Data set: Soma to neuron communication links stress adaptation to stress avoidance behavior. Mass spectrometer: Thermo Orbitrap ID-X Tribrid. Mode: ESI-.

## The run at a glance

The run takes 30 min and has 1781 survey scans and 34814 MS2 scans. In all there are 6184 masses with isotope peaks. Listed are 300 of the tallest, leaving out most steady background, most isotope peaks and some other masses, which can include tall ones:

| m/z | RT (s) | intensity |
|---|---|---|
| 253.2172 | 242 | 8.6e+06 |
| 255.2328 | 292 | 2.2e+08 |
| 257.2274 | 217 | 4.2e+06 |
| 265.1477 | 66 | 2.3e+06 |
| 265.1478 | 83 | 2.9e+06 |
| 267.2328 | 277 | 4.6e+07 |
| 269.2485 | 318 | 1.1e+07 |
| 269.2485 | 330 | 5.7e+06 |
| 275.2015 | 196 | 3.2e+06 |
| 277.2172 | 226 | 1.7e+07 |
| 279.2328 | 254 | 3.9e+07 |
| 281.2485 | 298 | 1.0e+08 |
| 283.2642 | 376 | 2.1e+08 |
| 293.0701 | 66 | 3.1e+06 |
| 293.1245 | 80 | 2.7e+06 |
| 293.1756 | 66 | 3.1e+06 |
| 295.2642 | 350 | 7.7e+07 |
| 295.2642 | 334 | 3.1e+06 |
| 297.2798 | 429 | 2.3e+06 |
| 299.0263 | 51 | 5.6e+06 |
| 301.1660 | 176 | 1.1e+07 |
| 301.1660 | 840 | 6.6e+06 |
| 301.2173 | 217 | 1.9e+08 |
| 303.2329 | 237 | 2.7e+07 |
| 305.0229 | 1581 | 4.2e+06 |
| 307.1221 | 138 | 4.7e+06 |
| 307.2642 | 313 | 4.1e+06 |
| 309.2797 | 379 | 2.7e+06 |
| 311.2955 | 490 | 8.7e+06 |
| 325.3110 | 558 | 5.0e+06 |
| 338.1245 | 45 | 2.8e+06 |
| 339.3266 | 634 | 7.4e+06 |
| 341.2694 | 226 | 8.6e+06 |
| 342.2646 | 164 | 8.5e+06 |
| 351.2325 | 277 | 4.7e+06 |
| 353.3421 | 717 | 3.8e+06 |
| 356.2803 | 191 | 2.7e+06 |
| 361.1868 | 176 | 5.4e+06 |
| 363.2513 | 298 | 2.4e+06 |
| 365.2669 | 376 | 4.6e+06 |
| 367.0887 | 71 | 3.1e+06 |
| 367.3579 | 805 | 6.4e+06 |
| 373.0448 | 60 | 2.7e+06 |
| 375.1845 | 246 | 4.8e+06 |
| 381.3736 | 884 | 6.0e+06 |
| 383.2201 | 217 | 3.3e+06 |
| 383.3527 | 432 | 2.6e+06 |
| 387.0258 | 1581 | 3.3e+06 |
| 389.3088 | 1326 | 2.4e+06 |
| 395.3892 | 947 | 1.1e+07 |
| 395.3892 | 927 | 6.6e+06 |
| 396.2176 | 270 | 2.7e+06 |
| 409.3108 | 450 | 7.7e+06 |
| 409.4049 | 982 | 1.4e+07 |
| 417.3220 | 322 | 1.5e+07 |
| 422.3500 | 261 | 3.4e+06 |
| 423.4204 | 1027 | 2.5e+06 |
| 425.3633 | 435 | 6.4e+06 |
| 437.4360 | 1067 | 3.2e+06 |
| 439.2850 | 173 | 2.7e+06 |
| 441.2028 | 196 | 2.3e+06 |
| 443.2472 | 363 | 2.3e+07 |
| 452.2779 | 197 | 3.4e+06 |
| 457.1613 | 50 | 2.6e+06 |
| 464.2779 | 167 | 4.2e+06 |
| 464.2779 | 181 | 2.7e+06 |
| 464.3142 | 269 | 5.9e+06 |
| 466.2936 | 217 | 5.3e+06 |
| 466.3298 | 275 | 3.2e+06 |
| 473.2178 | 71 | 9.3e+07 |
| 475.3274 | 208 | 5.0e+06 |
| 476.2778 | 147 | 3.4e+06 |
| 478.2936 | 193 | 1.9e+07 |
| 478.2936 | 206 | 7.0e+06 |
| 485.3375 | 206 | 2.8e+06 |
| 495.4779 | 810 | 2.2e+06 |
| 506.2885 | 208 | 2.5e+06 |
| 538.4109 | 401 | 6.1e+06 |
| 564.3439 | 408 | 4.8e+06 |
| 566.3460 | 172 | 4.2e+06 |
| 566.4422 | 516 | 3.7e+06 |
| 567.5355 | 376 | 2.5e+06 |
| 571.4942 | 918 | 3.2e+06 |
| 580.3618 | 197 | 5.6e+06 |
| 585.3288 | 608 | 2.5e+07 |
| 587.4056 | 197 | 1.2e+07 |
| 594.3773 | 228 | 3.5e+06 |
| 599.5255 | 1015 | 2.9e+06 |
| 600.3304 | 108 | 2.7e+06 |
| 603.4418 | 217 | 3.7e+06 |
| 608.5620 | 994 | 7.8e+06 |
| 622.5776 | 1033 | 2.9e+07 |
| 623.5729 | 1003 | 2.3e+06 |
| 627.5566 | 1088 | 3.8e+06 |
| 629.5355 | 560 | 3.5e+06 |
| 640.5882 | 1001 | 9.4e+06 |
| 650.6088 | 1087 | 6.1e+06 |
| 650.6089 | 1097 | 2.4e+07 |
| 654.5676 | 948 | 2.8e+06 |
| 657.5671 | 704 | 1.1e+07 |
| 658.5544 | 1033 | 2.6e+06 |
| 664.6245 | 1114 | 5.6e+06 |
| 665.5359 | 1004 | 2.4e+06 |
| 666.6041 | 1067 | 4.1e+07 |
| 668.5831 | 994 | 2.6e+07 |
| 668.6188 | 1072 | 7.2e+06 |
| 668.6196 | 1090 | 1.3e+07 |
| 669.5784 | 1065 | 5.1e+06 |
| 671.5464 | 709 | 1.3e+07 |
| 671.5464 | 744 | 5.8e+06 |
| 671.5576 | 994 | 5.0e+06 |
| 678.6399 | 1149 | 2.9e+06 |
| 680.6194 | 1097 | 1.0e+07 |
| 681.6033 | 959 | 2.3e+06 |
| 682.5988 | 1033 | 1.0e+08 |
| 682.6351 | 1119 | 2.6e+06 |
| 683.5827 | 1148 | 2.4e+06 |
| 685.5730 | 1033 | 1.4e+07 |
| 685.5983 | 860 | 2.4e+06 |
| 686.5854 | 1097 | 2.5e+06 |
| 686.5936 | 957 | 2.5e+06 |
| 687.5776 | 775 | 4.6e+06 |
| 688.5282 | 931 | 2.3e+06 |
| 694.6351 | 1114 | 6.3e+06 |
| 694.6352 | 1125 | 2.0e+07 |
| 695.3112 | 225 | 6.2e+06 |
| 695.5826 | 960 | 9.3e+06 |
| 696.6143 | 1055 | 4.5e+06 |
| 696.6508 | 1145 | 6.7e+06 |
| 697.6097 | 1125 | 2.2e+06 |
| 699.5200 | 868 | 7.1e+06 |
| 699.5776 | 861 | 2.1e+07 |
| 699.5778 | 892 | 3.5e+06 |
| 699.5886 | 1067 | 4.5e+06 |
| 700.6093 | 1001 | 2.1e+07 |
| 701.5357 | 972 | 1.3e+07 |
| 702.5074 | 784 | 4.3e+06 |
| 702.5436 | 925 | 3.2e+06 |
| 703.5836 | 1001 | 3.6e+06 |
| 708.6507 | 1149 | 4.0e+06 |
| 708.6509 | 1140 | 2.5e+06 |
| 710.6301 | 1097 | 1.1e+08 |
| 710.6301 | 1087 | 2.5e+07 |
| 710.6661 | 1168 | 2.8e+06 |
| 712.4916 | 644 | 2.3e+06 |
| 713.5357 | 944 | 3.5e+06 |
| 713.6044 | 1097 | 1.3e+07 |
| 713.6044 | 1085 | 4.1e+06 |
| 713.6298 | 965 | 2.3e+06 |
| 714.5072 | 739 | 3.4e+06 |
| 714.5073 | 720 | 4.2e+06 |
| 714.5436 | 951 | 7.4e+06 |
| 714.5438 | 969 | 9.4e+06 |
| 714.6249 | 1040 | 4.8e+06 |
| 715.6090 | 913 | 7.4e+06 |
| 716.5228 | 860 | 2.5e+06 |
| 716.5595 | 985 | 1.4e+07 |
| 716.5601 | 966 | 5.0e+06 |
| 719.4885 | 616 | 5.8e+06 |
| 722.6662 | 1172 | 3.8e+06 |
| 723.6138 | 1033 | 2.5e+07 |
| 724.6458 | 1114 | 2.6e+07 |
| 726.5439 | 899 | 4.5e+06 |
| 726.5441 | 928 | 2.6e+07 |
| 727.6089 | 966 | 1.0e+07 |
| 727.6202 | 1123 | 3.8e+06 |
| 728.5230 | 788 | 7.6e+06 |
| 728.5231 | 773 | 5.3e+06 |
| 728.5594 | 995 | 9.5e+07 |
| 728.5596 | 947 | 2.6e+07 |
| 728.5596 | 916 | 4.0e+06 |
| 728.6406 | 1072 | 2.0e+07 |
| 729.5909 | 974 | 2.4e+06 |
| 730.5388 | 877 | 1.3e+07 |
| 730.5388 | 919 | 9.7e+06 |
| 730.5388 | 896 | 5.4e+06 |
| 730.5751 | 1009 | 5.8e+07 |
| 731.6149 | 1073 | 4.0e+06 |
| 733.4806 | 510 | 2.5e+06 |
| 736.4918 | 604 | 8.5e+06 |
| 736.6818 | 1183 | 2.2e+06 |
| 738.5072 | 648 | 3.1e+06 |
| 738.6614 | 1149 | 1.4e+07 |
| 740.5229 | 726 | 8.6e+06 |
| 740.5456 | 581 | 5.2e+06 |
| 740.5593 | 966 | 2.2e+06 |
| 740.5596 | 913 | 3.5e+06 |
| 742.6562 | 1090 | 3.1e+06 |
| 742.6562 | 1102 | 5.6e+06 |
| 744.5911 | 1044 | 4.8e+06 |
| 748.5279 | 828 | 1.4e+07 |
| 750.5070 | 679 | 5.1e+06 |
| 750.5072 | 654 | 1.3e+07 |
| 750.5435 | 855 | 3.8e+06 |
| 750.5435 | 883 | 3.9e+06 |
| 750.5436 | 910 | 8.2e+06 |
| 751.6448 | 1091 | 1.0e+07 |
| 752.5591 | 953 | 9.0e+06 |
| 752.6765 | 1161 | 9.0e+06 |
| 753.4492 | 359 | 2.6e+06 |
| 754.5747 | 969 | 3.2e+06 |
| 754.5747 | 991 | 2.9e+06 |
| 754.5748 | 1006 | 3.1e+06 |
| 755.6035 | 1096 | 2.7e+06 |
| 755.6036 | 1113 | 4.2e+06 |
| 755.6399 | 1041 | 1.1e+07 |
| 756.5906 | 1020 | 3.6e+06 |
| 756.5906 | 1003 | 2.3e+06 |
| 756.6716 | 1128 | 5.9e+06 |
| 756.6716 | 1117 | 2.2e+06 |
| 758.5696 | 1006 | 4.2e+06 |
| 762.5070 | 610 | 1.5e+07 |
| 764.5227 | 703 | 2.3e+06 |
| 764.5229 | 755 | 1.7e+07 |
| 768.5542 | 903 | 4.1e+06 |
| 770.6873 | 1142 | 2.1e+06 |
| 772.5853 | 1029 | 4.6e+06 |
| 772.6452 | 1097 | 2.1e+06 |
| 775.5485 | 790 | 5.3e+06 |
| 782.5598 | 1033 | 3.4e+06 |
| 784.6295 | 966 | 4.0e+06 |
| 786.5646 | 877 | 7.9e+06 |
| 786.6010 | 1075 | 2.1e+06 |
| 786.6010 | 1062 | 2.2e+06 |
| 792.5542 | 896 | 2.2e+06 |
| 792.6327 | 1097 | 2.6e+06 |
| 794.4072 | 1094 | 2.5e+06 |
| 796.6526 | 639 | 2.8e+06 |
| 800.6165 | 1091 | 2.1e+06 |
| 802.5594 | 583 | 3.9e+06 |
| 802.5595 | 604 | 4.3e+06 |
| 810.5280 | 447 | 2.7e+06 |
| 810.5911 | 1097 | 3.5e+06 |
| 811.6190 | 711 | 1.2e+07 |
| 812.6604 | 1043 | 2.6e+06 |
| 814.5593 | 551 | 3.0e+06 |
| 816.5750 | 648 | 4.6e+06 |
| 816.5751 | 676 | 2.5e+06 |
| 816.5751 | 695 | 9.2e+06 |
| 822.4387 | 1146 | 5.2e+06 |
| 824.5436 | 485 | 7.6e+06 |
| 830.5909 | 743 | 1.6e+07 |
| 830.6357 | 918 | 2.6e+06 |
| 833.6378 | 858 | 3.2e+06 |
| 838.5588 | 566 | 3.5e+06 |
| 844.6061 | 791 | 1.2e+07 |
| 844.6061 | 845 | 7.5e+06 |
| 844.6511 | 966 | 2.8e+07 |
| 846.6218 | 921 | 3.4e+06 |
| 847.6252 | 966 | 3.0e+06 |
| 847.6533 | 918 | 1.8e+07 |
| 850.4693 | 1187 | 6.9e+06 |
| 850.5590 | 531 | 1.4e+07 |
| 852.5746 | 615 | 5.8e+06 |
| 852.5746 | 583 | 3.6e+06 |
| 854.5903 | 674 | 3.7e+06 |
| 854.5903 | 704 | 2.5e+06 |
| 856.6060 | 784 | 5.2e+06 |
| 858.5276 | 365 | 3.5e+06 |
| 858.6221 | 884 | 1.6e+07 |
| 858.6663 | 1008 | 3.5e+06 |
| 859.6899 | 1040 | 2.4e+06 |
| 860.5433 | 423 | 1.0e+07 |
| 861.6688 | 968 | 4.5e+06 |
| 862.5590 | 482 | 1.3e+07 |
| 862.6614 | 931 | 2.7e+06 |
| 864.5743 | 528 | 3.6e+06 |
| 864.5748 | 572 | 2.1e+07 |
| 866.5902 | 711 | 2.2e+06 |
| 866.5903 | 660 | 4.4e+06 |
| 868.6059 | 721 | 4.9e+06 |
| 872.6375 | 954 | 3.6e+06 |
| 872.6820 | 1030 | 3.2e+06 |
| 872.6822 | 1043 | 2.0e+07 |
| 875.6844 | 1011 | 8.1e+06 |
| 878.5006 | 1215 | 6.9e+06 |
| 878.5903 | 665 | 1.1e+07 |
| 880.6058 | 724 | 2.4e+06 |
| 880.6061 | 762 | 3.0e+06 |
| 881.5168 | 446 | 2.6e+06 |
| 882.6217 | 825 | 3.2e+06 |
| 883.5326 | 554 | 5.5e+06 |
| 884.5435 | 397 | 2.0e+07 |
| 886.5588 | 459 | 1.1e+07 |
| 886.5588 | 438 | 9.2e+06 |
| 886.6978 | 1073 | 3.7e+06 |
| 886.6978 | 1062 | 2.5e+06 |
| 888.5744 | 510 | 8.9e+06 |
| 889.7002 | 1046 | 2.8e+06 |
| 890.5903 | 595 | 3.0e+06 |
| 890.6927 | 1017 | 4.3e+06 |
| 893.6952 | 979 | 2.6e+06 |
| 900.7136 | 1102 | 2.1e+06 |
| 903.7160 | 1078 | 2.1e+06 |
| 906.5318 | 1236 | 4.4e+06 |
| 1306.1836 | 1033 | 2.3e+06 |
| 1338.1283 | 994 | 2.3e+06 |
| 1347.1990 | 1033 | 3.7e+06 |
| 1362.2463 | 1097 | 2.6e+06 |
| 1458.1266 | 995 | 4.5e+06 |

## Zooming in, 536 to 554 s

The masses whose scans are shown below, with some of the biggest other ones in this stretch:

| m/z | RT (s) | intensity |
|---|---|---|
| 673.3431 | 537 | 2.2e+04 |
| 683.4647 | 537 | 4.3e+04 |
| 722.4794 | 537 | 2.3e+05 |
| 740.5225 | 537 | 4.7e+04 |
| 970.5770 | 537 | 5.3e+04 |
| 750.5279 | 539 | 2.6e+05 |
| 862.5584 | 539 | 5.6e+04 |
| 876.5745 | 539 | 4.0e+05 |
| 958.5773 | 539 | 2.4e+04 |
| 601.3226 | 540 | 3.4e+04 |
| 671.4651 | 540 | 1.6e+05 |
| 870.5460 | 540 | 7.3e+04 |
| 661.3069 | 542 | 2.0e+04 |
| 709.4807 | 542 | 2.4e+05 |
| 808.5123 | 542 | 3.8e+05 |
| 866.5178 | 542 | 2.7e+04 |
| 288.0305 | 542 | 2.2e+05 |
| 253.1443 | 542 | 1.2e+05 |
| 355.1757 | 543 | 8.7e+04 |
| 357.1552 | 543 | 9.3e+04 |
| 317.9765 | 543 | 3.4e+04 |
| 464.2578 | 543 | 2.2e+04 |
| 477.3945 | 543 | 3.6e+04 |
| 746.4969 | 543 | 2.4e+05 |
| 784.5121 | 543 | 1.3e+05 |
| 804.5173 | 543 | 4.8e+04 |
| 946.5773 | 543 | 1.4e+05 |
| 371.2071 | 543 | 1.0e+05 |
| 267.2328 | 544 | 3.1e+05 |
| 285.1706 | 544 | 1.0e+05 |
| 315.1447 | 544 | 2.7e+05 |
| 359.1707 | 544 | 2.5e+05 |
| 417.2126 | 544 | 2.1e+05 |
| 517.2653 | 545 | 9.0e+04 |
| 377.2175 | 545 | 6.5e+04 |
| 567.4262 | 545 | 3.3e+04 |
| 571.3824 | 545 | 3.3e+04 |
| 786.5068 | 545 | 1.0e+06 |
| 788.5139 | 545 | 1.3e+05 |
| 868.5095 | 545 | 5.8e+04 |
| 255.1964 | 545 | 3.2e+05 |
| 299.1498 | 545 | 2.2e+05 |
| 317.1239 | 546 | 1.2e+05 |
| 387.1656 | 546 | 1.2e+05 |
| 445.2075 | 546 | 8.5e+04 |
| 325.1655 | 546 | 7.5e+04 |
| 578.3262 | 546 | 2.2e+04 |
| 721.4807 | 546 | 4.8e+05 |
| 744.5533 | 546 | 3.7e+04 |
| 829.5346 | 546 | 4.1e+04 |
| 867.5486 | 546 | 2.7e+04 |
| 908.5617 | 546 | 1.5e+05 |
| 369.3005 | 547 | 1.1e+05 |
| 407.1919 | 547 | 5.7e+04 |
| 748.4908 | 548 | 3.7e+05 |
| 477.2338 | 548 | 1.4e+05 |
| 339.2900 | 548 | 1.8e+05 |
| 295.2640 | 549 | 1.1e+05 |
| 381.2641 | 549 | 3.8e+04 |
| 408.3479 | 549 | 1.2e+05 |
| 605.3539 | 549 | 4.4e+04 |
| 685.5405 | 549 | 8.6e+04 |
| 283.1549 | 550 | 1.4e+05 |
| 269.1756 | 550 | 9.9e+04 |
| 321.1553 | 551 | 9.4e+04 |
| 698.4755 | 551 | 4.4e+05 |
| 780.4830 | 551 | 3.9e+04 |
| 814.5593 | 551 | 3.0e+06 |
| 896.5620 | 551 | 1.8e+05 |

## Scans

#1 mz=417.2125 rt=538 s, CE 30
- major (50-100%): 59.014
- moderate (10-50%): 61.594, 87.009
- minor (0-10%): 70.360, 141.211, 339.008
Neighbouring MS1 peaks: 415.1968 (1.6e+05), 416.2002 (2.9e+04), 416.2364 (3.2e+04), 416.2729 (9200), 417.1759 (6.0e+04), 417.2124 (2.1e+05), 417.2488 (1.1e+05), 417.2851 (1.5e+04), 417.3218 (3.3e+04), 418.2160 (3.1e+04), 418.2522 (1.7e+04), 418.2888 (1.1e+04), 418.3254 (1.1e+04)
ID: Best ion formula, uncertain: C20H33O9-. The spectrum may be mixed.
Fragment ions: 59.014 C2H3O2- | 87.009 C3H3O3-

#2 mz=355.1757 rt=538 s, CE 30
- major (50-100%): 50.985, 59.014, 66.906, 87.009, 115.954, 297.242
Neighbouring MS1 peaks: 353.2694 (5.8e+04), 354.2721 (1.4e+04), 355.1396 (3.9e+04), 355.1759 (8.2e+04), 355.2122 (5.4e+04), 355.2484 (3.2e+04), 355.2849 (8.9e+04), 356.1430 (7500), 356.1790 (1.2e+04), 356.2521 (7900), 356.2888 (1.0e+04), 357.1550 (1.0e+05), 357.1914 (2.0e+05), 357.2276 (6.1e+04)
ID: Best ion formula, uncertain: C18H27O7-. A better scan would help confirm this. The spectrum may be mixed.

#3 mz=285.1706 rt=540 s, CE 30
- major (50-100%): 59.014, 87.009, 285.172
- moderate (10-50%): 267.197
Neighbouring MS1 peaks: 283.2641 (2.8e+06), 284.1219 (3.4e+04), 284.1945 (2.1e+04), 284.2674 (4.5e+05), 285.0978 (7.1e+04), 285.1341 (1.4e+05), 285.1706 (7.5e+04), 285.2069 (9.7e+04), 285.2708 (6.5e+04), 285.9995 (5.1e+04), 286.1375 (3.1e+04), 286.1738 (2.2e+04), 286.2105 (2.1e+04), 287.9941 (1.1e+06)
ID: Best ion formula, uncertain: C15H25O5-. The spectrum may be mixed.
Fragment ions: 59.014 C2H3O2- | 87.009 C3H3O3- | 285.172 C15H25O5- precursor

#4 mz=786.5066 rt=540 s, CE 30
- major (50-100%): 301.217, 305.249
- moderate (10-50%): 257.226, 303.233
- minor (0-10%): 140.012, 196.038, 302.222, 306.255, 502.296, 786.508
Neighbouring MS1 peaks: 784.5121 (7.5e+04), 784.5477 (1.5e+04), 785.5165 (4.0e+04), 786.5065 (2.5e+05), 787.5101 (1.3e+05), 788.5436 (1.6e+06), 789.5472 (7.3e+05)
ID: Level 3: PE 40:8 | C45H74NO8P | [M-H]-.
Fragment ions: 140.012 C2H7NO4P- | 196.038 C5H11NO5P- | 301.217 C20H29O2- | 303.233 C20H31O2- | 305.249 C20H33O2- | 786.508 C45H73NO8P- precursor

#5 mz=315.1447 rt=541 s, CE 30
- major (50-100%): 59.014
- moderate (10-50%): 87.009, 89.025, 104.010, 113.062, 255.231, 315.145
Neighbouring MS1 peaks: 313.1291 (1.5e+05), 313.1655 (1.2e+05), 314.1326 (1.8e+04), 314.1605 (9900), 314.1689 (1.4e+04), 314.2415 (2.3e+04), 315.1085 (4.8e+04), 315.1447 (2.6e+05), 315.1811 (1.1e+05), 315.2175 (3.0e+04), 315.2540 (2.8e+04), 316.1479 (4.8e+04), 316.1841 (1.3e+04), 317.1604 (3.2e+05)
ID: Composition C15H23O7-; not identified further. A better scan would help confirm this.
Fragment ions: 59.014 C2H3O2- | 87.009 C3H3O3- | 89.025 C3H5O3- | 113.062 C6H9O2- | 315.145 C15H23O7- precursor

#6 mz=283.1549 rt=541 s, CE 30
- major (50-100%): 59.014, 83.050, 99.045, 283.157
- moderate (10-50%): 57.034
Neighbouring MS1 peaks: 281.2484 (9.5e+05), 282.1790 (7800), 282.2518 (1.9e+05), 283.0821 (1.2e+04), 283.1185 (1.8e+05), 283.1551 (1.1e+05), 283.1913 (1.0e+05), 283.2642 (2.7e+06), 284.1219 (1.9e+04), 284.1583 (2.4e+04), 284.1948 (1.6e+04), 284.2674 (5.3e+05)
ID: Best ion formula, uncertain: C15H23O5-. The spectrum may be mixed.
Fragment ions: 57.034 C3H5O- | 59.014 C2H3O2- | 83.050 C5H7O- | 99.045 C5H7O2- | 283.157 C15H23O5- precursor

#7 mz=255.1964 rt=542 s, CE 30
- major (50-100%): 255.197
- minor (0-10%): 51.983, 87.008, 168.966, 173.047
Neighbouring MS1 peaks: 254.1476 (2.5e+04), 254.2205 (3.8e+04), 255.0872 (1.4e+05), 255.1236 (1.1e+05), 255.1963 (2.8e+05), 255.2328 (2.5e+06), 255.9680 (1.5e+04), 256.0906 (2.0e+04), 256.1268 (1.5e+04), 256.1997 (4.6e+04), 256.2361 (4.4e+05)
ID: Composition C15H27O3-; not identified further. The spectrum may be mixed.

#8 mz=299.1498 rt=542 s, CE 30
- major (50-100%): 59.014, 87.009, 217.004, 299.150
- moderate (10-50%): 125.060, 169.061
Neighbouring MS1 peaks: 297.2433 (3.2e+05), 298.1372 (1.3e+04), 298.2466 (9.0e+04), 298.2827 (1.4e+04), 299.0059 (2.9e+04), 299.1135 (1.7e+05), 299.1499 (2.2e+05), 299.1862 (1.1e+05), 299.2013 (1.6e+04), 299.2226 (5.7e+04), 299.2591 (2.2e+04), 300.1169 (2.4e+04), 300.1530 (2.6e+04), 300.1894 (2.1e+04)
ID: Best ion formula, uncertain: C15H23O6-. A better scan would help confirm this. The spectrum may be mixed.
Fragment ions: 59.014 C2H3O2- | 87.009 C3H3O3- | 125.060 C7H9O2- | 299.150 C15H23O6- precursor

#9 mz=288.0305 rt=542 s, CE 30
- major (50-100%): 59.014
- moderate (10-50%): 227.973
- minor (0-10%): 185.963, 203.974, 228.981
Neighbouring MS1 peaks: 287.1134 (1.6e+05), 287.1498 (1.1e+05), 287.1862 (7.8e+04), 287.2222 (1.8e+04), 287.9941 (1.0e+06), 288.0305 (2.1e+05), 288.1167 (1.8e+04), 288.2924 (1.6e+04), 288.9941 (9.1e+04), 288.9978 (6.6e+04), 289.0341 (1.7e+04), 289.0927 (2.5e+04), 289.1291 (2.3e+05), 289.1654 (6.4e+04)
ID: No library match. Candidate ion formulas, none certain: C11H12Cl2N3O2- 0.09. The spectrum may be mixed.

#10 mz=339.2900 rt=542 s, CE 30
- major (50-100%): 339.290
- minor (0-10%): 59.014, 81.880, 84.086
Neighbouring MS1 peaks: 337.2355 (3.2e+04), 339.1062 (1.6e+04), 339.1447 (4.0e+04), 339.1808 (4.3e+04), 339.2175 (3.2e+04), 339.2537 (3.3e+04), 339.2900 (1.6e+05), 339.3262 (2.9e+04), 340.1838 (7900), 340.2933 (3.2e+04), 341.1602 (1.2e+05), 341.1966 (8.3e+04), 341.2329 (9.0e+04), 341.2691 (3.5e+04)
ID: Best ion formula, uncertain: C21H39O3-. The spectrum may be mixed.

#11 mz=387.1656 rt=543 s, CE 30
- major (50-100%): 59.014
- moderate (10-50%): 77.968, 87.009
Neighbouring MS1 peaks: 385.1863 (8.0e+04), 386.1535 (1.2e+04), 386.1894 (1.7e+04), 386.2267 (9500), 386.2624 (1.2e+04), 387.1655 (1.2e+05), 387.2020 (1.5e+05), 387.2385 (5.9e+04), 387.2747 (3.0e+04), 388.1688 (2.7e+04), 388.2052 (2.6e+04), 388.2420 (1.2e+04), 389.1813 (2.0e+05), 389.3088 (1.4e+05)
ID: Best ion formula, uncertain: C18H27O9-. The spectrum may be mixed.
Fragment ions: 59.014 C2H3O2- | 87.009 C3H3O3-

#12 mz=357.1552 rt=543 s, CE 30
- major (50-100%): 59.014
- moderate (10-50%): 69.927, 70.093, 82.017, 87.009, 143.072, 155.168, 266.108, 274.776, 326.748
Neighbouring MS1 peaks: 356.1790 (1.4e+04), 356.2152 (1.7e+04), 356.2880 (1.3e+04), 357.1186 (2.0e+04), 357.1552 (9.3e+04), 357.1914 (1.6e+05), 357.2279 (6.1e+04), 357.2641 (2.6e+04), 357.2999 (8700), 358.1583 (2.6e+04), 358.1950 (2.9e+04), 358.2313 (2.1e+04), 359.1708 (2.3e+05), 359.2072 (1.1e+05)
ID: Best ion formula, uncertain: C17H25O8-. The spectrum may be mixed.
Fragment ions: 59.014 C2H3O2- | 87.009 C3H3O3- | 143.072 C7H11O3-

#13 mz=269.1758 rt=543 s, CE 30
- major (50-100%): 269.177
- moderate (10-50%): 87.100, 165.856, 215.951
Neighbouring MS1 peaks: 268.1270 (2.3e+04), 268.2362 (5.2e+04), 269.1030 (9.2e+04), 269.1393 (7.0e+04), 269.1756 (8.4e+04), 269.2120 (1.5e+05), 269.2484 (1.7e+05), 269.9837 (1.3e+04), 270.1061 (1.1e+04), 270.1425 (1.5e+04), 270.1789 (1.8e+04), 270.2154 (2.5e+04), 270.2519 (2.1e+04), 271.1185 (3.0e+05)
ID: Composition C15H25O4-; not identified further. A better scan would help confirm this. The spectrum may be mixed.

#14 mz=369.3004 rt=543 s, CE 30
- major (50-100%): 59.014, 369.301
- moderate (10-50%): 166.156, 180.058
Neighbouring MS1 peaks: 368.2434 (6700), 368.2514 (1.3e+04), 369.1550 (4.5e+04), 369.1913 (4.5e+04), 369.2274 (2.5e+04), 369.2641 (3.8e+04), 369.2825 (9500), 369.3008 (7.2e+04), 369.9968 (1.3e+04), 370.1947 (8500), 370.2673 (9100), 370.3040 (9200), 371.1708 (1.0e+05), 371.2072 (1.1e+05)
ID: Best ion formula, uncertain: C22H41O4-. The spectrum may be mixed.

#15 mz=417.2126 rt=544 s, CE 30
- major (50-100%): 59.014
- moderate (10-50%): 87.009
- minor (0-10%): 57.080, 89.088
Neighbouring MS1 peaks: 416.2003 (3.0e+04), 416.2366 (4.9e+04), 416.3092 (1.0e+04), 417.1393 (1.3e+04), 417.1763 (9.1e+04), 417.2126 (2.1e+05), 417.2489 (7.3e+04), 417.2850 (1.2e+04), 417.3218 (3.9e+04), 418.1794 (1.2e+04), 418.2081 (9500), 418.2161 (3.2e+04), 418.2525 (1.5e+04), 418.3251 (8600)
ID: Best ion formula, uncertain: C20H33O9-. The spectrum may be mixed.
Fragment ions: 59.014 C2H3O2- | 87.009 C3H3O3-

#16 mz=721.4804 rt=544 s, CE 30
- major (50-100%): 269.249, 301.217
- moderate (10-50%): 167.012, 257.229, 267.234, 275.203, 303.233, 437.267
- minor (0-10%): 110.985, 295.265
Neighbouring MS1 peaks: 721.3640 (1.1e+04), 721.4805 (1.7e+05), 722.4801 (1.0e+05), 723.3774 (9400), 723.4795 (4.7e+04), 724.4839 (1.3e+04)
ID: [M-H]- of C41H71O8P; a weak lead is CCC=CCC=CCC=CCC=CCC=CCCCC(=O)OC(COC(=O)CCCCCCCCCCCCCCCC)COP(=O)(O)OC or something close to it. Likely class: Glycerophospholipids.
Possible structures for C41H71O8P [M-H]- (probability): CCC=CCC=CCC=CCC=CCC=CCCCC(=O)OC(COC(=O)CCCCCCCCCCCCCCCC)COP(=O)(O)OC, p=0.38 | CCC=CCC=CCC=CCC=CCCCCC(=O)OC(COC(=O)CCCCCCCC=CCCCCCCCCC)COP(=O)(O)OC, p=0.06 | CCC=CCC=CCC=CCC=CCC=CCCCC(=O)OCC(COP(=O)(O)OC)OC(=O)CCCCCCCCCCCCCCCC (in silico), p=0.05 | not listed, p=0.51
Fragment ions: 110.985 CH4O4P- | 167.012 C4H8O5P- | 267.234 C17H31O2- | 269.249 C17H33O2- | 301.217 C20H29O2- | 303.233 C20H31O2- | 437.267 C21H42O7P-

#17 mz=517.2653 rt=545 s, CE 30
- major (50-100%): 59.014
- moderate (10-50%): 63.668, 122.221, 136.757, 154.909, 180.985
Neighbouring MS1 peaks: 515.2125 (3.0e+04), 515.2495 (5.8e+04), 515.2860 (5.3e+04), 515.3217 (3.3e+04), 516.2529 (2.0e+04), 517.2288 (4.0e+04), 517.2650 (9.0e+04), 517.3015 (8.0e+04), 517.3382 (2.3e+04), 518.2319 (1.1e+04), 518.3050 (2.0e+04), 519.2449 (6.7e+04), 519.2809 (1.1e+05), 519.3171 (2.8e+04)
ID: Best ion formula, uncertain: C25H41O11-. A better scan would help confirm this. Much of the strong signal is not assigned to this ion. The spectrum may be mixed.

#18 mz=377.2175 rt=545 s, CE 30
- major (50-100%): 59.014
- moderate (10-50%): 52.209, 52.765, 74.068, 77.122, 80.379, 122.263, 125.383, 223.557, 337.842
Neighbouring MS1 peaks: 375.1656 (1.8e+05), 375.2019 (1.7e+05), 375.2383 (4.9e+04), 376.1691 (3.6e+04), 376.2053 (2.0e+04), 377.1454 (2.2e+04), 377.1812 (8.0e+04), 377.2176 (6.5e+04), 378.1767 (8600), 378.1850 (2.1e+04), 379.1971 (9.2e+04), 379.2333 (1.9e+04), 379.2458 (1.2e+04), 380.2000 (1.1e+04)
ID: Best ion formula, uncertain: C18H33O8-. Much of the strong signal is not assigned to this ion. The spectrum may be mixed.

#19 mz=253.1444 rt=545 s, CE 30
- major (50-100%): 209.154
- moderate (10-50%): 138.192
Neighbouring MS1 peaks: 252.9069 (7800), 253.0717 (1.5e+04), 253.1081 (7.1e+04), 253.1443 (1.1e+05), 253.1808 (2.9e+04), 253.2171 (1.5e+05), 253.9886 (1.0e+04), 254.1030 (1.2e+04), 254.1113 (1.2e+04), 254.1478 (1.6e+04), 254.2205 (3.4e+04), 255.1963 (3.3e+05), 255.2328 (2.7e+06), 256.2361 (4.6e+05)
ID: Likely formula C14H22O4 ([M-H]-, ion C14H21O4-). A better scan would help confirm this. The spectrum may be mixed.
Possible structures for C14H22O4 [M-H]- (probability): C=C1C(=O)OC(CCCCCCCC)C1C(=O)O, p=0.23 | 4-methyl-2-octyl-5-oxo-2H-furan-3-carboxylic acid, CCCCCCCCC1OC(=O)C(C)=C1C(=O)O, p=0.04 | not listed, p=0.73
Fragment ions: 209.154 C13H21O2- (CO2 lost)

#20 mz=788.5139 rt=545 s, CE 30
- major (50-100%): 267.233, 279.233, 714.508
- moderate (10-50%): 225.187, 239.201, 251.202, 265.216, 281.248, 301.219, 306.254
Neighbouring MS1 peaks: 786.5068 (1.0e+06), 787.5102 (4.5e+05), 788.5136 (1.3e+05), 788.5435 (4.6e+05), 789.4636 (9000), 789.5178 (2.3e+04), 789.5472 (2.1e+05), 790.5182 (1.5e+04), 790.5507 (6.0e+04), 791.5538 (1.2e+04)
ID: Best ion formula, uncertain: C45H73NO8P-. What was isolated is the M+2 isotope of that ion. The spectrum may be mixed.

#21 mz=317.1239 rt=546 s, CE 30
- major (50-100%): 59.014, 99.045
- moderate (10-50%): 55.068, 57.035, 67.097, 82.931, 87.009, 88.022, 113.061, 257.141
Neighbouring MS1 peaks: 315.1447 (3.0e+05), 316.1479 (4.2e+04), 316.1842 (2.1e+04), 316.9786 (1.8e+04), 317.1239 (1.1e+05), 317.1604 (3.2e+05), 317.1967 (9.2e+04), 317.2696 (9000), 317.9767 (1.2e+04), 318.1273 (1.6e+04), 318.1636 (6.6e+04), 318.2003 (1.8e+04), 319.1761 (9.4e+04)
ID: Best ion formula, uncertain: C14H21O8-. The spectrum may be mixed.
Fragment ions: 57.035 C3H5O- | 59.014 C2H3O2- | 87.009 C3H3O3- | 99.045 C5H7O2- | 113.061 C6H9O2-

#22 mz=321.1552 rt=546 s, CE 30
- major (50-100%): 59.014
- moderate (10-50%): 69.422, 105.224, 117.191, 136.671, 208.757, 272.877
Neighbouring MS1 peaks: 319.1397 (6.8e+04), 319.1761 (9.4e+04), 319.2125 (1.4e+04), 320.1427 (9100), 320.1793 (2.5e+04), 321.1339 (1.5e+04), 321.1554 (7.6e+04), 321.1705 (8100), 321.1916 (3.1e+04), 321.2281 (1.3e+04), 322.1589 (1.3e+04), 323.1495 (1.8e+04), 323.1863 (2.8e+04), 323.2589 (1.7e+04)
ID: Best ion formula, uncertain: C14H25O8-. Much of the strong signal is not assigned to this ion.

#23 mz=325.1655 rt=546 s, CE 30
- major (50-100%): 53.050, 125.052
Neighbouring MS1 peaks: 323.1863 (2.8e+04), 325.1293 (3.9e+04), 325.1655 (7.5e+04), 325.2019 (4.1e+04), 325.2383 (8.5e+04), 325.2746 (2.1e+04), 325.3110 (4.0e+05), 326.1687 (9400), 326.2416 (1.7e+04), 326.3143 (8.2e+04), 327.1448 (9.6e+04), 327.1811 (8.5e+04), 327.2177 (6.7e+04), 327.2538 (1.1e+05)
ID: Best ion formula, uncertain: C17H25O6-. This ion alone may not settle the call. The spectrum may be mixed.

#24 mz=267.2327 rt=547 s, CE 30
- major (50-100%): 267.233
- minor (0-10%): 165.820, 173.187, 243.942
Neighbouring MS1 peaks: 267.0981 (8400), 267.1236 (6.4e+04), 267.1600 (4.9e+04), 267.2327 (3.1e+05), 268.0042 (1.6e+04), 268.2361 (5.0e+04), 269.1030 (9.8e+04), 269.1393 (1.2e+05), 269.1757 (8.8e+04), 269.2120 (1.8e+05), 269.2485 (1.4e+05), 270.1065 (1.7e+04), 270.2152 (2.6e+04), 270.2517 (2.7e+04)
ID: Best ion formula, uncertain: C17H31O2-. A better scan would help confirm this.

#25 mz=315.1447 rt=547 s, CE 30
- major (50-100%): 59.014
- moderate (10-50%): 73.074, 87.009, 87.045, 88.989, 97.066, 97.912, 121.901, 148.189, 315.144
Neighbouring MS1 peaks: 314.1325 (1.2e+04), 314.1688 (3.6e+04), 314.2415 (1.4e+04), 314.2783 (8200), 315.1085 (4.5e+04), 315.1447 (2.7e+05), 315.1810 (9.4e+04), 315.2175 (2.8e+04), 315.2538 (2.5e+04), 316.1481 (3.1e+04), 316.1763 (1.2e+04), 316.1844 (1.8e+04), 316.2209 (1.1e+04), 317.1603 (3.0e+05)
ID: Best ion formula, uncertain: C15H23O7-.
Fragment ions: 59.014 C2H3O2- | 87.009 C3H3O3- | 87.045 C4H7O2- | 97.066 C6H9O- | 315.144 C15H23O7- precursor

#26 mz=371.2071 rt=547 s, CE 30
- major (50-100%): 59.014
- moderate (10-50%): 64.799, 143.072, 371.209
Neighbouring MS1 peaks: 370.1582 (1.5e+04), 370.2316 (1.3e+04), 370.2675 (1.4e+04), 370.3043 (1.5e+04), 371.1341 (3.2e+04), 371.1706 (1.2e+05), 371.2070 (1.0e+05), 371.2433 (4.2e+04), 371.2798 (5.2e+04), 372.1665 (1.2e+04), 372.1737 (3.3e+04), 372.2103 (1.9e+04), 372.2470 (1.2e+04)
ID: Composition C19H31O7-; not identified further. The spectrum may be mixed.
Fragment ions: 59.014 C2H3O2- | 143.072 C7H11O3- | 371.209 C19H31O7- precursor

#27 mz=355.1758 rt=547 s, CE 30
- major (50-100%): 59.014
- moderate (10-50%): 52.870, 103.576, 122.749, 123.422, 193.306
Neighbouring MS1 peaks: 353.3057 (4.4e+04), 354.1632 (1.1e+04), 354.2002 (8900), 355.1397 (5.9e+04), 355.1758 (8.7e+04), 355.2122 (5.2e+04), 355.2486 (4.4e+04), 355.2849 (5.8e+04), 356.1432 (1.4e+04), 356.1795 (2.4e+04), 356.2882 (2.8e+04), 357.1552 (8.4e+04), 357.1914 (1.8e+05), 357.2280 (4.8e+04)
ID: Best ion formula, uncertain: C18H27O7-. A better scan would help confirm this. Much of the strong signal is not assigned to this ion. The spectrum may be mixed.

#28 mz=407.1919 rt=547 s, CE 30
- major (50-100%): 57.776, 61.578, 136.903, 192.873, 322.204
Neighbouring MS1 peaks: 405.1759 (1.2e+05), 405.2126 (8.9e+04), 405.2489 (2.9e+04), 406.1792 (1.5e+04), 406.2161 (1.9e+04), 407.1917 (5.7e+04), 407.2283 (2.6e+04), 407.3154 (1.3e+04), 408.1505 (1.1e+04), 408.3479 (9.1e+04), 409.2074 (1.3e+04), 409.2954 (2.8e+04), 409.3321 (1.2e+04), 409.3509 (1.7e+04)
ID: Best ion formula, uncertain: C18H31O10-. A better scan would help confirm this. Much of the strong signal is not assigned to this ion.

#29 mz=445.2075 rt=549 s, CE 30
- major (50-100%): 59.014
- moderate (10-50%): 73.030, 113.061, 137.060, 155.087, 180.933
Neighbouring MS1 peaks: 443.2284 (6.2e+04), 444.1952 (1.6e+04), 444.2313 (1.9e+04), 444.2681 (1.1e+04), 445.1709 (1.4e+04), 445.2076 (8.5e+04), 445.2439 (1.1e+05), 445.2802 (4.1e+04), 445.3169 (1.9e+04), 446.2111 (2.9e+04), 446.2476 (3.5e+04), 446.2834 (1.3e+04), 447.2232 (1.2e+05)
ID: Composition C21H33O10-; not identified further.
Fragment ions: 59.014 C2H3O2- | 73.030 C3H5O2- | 113.061 C6H9O2- | 137.060 C8H9O2- | 155.087 C12H11-

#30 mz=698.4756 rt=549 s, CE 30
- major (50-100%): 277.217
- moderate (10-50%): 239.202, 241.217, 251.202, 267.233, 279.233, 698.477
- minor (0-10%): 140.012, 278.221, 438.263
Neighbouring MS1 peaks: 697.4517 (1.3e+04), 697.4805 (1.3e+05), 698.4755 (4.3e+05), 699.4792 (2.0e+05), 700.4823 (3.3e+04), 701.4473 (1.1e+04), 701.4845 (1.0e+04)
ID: Fragments are those of a phosphatidylethanolamine. Mass fits PE 33:3, C38H70NO8P, as [M-H]-.
Fragment ions: 140.012 C2H7NO4P- | 239.202 C15H27O2- | 241.217 C15H29O2- | 251.202 C16H27O2- | 267.233 C17H31O2- | 277.217 C18H29O2- | 279.233 C18H31O2- | 438.263 C20H41NO7P- | 698.477 C38H69NO8P- precursor

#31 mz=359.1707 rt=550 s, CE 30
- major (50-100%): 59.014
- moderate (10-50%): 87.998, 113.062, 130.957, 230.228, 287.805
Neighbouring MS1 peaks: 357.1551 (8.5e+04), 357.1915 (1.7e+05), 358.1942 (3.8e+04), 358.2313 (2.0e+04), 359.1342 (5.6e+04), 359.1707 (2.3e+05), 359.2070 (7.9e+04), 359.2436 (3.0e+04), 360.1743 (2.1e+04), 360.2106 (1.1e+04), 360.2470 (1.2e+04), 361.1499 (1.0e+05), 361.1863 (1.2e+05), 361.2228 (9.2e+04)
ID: Best ion formula, uncertain: C17H27O8-.
Fragment ions: 59.014 C2H3O2- | 113.062 C6H9O2-

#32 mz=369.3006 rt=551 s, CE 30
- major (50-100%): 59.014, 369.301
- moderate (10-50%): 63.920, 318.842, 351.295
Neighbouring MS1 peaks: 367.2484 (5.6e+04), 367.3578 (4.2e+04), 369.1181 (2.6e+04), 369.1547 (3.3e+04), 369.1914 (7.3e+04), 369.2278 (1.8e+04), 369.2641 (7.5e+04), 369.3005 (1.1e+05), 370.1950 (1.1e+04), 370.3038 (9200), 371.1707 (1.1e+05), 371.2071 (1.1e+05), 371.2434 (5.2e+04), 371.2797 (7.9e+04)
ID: Composition C22H41O4-; not identified further. The spectrum may be mixed.

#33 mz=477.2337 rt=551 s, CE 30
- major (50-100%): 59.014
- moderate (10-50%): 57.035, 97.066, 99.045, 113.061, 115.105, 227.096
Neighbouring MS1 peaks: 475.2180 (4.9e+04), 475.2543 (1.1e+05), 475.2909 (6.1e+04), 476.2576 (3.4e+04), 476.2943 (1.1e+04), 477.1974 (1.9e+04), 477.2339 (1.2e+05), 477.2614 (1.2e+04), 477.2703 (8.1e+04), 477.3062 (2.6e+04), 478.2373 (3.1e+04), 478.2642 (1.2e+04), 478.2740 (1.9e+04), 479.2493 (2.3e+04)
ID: Best ion formula, uncertain: C22H37O11-. The spectrum may be mixed.
Fragment ions: 57.035 C3H5O- | 59.014 C2H3O2- | 97.066 C6H9O- | 99.045 C5H7O2- | 113.061 C6H9O2-

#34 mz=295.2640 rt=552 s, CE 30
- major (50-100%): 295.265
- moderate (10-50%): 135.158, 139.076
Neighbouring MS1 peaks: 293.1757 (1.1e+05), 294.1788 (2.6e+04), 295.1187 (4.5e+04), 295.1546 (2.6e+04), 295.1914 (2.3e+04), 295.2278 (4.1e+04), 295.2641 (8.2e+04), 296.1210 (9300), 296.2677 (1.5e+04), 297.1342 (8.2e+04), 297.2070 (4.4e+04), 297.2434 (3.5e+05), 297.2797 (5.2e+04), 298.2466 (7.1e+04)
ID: Best ion formula, uncertain: C19H35O2-. A better scan would help confirm this. The spectrum may be mixed.
Fragment ions: 139.076 C8H11O2- | 295.265 C19H35O2- precursor

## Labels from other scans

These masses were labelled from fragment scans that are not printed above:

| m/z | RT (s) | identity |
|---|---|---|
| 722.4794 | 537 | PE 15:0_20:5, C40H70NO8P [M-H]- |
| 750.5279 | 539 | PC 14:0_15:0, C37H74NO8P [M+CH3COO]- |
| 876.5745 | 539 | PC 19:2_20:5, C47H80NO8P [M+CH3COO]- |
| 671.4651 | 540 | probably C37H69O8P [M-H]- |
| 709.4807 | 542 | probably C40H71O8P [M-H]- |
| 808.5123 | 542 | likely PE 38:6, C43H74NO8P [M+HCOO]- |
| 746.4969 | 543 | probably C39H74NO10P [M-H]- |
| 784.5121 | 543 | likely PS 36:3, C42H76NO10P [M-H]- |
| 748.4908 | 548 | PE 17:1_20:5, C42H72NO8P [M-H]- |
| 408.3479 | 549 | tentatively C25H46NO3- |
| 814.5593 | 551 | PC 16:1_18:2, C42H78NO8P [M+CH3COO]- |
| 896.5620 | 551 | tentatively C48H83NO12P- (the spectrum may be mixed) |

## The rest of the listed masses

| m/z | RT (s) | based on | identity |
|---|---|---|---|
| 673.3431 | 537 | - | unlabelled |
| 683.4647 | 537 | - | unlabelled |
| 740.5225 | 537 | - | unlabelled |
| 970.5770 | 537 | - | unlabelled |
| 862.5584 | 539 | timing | probably [M+HCOO]- of the molecule that gives 876.5745 (PC 19:2_20:5) |
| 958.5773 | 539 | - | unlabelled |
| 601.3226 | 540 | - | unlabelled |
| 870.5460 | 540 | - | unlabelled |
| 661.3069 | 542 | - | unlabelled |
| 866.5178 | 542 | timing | probably [M-H+CH3COONa]- of the molecule that gives 784.5121 (likely PS 36:3) |
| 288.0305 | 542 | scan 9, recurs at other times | unlabelled (perhaps background, or a peak's tail) |
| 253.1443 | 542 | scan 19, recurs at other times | probably C14H22O4 [M-H]- (the spectrum may be mixed) (perhaps background, or a peak's tail) |
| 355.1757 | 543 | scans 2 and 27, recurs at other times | tentatively C18H27O7- (the spectrum may be mixed) (perhaps background, or a peak's tail) |
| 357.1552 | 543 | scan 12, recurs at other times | tentatively C17H25O8- (the spectrum may be mixed) (perhaps background, or a peak's tail) |
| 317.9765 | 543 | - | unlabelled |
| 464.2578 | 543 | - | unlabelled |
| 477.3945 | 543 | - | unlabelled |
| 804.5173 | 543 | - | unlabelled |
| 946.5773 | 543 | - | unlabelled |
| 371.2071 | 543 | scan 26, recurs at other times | C19H31O7- (the spectrum may be mixed) (perhaps background, or a peak's tail) |
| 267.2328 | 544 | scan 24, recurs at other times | tentatively C17H31O2- (perhaps background, or a peak's tail) |
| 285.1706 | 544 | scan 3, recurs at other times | tentatively C15H25O5- (the spectrum may be mixed) (perhaps background, or a peak's tail) |
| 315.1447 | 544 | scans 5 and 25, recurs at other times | probably C15H23O7- (perhaps background, or a peak's tail) |
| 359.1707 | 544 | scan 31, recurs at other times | tentatively C17H27O8- (perhaps background, or a peak's tail) |
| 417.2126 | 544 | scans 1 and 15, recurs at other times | tentatively C20H33O9- (the spectrum may be mixed) (perhaps background, or a peak's tail) |
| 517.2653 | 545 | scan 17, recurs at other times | tentatively C25H41O11- (the spectrum may be mixed) (perhaps background, or a peak's tail) |
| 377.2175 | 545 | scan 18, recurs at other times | tentatively C18H33O8- (the spectrum may be mixed) (perhaps background, or a peak's tail) |
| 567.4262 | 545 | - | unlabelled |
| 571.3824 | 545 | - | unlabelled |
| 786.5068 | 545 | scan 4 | PE 40:8, C45H74NO8P [M-H]- |
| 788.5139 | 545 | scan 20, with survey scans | probably an isotope peak of 786.5068 |
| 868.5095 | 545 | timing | probably [M-H+CH3COONa]- of the molecule that gives 786.5068 (PE 40:8) |
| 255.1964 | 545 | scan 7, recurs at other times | probably C15H27O3- (the spectrum may be mixed) (perhaps background, or a peak's tail) |
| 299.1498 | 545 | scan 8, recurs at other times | tentatively C15H23O6- (the spectrum may be mixed) (perhaps background, or a peak's tail) |
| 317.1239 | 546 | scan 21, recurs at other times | tentatively C14H21O8- (the spectrum may be mixed) (perhaps background, or a peak's tail) |
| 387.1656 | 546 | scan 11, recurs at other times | tentatively C18H27O9- (the spectrum may be mixed) (perhaps background, or a peak's tail) |
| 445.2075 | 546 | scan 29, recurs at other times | C21H33O10- (perhaps background, or a peak's tail) |
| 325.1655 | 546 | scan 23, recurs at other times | tentatively C17H25O6- (the spectrum may be mixed) (perhaps background, or a peak's tail) |
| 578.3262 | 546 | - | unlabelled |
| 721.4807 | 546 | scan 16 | tentatively CCC=CCC=CCC=CCC=CCC=CCCCC(=O)OC(COC(=O)CCCCCCCCCCCCCCCC)COP(=O)(O)OC or an isomer, C41H71O8P [M-H]- |
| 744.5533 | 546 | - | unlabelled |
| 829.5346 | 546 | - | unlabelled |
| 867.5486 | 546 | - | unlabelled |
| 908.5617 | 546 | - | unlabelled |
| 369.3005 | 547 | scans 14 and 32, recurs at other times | tentatively C22H41O4- (the spectrum may be mixed) (perhaps background, or a peak's tail) |
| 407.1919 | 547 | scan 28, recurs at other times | tentatively C18H31O10- (the spectrum may be mixed) (perhaps background, or a peak's tail) |
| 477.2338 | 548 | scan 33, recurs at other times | tentatively C22H37O11- (the spectrum may be mixed) (perhaps background, or a peak's tail) |
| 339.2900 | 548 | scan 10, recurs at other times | tentatively C21H39O3- (the spectrum may be mixed) (perhaps background, or a peak's tail) |
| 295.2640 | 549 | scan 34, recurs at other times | tentatively C19H35O2- (the spectrum may be mixed) (perhaps background, or a peak's tail) |
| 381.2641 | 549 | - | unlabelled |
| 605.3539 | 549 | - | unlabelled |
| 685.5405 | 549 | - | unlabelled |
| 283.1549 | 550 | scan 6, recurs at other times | tentatively C15H23O5- (the spectrum may be mixed) (perhaps background, or a peak's tail) |
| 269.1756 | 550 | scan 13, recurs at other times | probably C15H25O4- (the spectrum may be mixed) (perhaps background, or a peak's tail) |
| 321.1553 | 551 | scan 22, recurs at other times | tentatively C14H25O8- (the spectrum may be mixed) (perhaps background, or a peak's tail) |
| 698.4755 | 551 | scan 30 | PE 33:3, C38H70NO8P [M-H]- |
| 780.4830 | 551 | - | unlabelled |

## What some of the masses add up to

- At 539 s, 2 masses probably come from one molecule, PC 19:2_20:5 (C47H80NO8P): 876.5745 [M+CH3COO]- and 862.5584 [M+HCOO]-.
- At 543 s, 2 masses probably come from one molecule, likely PS 36:3 (C42H76NO10P): 784.5121 [M-H]- and 866.5178 [M-H+CH3COONa]-.
- At 545 s, 2 masses probably come from one molecule, PE 40:8 (C45H74NO8P): 786.5068 [M-H]- and 868.5095 [M-H+CH3COONa]-.